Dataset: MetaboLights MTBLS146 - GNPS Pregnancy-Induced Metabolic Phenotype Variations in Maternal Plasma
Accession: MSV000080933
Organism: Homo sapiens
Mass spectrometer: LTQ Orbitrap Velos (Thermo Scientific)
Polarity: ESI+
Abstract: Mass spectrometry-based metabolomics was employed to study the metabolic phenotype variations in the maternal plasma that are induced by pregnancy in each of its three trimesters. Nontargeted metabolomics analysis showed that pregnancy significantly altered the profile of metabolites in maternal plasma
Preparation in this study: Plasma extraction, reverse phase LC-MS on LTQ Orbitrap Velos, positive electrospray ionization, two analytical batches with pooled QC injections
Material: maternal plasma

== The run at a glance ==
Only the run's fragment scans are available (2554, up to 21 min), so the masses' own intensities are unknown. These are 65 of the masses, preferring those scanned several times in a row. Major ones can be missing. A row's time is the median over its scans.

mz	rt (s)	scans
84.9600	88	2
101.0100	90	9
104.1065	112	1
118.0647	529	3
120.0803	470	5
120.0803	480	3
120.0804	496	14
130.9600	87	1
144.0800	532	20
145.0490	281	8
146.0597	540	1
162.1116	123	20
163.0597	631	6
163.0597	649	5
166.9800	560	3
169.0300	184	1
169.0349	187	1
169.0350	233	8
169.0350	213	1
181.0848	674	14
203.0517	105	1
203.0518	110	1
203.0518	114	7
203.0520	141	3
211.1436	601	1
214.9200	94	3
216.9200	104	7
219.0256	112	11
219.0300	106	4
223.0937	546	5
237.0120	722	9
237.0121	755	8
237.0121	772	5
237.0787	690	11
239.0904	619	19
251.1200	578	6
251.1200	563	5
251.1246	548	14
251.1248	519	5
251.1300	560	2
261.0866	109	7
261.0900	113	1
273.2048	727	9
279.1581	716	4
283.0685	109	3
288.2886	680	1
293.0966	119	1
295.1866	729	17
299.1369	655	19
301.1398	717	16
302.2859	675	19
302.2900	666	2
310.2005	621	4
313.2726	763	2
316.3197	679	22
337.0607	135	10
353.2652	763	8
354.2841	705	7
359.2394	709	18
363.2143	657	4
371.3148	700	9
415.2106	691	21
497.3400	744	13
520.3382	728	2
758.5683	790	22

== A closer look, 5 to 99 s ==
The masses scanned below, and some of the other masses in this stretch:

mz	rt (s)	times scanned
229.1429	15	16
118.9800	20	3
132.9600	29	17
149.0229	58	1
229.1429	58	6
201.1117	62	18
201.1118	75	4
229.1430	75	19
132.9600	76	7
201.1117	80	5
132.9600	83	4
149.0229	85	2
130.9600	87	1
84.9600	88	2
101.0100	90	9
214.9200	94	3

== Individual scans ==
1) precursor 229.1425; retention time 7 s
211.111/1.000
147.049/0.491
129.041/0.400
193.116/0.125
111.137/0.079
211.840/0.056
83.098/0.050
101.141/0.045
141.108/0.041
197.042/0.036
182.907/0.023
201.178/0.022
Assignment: Composition C12H21O4+; not identified further. A better scan would help confirm this. Much of the strong signal is not assigned to this ion.

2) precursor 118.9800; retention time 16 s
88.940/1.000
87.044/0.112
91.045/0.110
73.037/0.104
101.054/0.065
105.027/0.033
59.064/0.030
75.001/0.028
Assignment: Reads as inorganic or metal-containing ion. A better scan would help confirm this. Confidence 0.78.

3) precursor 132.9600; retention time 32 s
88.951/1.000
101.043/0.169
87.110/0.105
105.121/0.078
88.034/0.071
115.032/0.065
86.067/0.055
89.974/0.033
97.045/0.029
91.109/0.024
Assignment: Reads as inorganic or metal-containing ion. A better scan would help confirm this. Confidence 0.78.

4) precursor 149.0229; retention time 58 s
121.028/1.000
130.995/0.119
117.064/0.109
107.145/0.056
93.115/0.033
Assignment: Ion formula probably C8H5O3+. Confidence 0.51.

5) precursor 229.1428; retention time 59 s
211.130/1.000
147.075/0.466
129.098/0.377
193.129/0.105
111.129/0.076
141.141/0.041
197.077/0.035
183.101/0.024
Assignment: Ion formula probably C12H21O4+. A better scan would help confirm this.

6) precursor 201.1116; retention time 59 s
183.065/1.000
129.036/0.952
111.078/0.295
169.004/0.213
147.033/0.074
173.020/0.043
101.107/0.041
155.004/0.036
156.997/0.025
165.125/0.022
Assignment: Ion formula probably C10H17O4+. A better scan would help confirm this. Much of the strong signal is not assigned to this ion.

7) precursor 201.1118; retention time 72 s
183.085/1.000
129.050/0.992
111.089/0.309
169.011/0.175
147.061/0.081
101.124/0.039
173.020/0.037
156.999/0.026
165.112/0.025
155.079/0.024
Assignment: Ion formula probably C10H17O4+. A better scan would help confirm this. Much of the strong signal is not assigned to this ion.

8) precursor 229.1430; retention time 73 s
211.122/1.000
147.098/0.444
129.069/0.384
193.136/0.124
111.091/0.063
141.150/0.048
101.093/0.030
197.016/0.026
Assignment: Ion formula probably C12H21O4+. A better scan would help confirm this. Much of the strong signal is not assigned to this ion.

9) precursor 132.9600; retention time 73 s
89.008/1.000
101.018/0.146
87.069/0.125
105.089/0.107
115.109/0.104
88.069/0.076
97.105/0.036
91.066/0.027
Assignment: Reads as inorganic or metal-containing ion. A better scan would help confirm this. Confidence 0.78.

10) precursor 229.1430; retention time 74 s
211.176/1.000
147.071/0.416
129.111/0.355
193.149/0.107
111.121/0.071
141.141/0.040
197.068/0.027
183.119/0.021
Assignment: Composition C12H21O4+; not identified further. A better scan would help confirm this. Much of the strong signal is not assigned to this ion.

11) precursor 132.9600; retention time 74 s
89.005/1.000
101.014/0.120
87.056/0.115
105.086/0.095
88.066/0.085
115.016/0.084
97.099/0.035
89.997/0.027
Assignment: Reads as inorganic or metal-containing ion. A better scan would help confirm this. Confidence 0.78.

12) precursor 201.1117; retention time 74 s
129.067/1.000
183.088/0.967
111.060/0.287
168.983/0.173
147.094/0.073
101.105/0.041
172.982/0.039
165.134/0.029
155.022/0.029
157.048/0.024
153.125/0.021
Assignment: Ion formula probably C10H17O4+. A better scan would help confirm this. Much of the strong signal is not assigned to this ion.

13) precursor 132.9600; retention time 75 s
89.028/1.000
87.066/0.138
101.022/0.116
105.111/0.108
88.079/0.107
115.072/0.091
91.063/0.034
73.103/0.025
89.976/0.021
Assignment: Reads as inorganic or metal-containing ion. A better scan would help confirm this. Confidence 0.78.

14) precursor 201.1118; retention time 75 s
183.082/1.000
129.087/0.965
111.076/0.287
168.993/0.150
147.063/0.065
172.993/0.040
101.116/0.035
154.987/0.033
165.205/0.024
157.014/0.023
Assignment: Ion formula probably C10H17O4+. A better scan would help confirm this. Much of the strong signal is not assigned to this ion.

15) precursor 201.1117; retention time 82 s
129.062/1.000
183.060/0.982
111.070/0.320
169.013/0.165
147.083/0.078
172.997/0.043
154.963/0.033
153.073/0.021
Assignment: Ion formula probably C10H17O4+. A better scan would help confirm this. Much of the strong signal is not assigned to this ion.

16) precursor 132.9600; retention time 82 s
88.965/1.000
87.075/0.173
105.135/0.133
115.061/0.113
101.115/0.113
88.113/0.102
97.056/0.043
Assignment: Reads as inorganic or metal-containing ion. A better scan would help confirm this. Confidence 0.78.

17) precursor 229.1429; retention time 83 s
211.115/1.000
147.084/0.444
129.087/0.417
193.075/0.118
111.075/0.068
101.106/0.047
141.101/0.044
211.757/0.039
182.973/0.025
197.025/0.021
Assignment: Ion formula probably C12H21O4+. A better scan would help confirm this. Much of the strong signal is not assigned to this ion.

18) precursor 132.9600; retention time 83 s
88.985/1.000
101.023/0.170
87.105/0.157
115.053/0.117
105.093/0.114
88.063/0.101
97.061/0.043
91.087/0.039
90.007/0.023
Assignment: Reads as inorganic or metal-containing ion. A better scan would help confirm this. Confidence 0.78.

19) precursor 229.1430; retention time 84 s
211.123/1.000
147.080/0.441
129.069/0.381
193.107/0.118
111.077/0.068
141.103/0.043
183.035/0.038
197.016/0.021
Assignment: Ion formula probably C12H21O4+. A better scan would help confirm this. Much of the strong signal is not assigned to this ion.

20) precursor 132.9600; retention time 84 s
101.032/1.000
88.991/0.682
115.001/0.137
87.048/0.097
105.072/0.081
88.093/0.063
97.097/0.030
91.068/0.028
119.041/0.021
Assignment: Reads as inorganic or metal-containing ion. A better scan would help confirm this. Confidence 0.78.

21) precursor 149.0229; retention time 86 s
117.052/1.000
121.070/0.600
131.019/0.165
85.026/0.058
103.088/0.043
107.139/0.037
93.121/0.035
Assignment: Ion formula probably C8H5O3+. A better scan would help confirm this. Much of the strong signal is not assigned to this ion.

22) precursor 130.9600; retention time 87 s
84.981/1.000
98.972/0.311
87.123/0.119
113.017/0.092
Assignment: Reads as inorganic or metal-containing ion. A better scan would help confirm this. Confidence 0.78.

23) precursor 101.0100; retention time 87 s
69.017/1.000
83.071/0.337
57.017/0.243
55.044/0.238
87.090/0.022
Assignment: Reads as inorganic or metal-containing ion. A better scan would help confirm this. Confidence 0.78.

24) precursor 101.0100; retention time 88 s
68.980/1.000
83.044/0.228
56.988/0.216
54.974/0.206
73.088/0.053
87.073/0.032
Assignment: Reads as inorganic or metal-containing ion. A better scan would help confirm this. Confidence 0.78.

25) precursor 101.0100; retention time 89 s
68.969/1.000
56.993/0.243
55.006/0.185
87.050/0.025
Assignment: Reads as inorganic or metal-containing ion. A better scan would help confirm this. Confidence 0.78.

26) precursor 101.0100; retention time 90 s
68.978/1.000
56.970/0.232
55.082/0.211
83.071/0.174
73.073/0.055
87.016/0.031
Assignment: Reads as inorganic or metal-containing ion. A better scan would help confirm this. Confidence 0.78.

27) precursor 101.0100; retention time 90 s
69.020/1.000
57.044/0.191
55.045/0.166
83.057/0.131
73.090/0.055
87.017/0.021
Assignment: Reads as inorganic or metal-containing ion. A better scan would help confirm this. Confidence 0.71.

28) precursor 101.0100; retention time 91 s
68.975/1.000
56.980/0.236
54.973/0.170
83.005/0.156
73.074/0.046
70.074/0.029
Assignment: Reads as inorganic or metal-containing ion. Confidence 0.80.

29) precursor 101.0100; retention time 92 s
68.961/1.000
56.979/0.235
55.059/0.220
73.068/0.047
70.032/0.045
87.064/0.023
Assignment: Reads as inorganic or metal-containing ion. A better scan would help confirm this. Confidence 0.78.

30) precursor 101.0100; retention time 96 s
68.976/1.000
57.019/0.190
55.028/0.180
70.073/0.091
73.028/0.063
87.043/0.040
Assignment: Reads as inorganic or metal-containing ion. A better scan would help confirm this. Confidence 0.78.

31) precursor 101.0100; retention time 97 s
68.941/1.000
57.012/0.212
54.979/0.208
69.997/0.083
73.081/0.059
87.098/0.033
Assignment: Reads as inorganic or metal-containing ion. A better scan would help confirm this. Confidence 0.78.

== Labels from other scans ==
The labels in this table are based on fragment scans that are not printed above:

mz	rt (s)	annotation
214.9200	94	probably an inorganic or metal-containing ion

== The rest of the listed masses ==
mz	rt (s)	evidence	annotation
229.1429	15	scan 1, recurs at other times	probably C12H21O4+ (the spectrum may be mixed) (perhaps background, or a peak's tail)
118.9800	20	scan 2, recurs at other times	probably an inorganic or metal-containing ion (perhaps background, or a peak's tail)
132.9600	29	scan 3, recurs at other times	probably an inorganic or metal-containing ion (perhaps background, or a peak's tail)
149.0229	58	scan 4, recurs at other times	tentatively C8H5O3+ (perhaps background, or a peak's tail)
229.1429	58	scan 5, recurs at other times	tentatively C12H21O4+ (perhaps background, or a peak's tail)
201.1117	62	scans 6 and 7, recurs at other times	tentatively C10H17O4+ (the spectrum may be mixed) (perhaps background, or a peak's tail)
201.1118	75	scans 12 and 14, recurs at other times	tentatively C10H17O4+ (the spectrum may be mixed) (perhaps background, or a peak's tail)
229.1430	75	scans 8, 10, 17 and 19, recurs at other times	tentatively C12H21O4+ (the spectrum may be mixed) (perhaps background, or a peak's tail)
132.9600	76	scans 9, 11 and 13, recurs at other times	probably an inorganic or metal-containing ion (perhaps background, or a peak's tail)
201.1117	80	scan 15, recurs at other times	tentatively C10H17O4+ (the spectrum may be mixed) (perhaps background, or a peak's tail)
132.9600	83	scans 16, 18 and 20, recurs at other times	probably an inorganic or metal-containing ion (perhaps background, or a peak's tail)
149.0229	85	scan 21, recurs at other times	tentatively C8H5O3+ (the spectrum may be mixed) (perhaps background, or a peak's tail)
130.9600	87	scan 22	probably an inorganic or metal-containing ion
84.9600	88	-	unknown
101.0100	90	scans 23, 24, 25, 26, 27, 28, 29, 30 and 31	probably an inorganic or metal-containing ion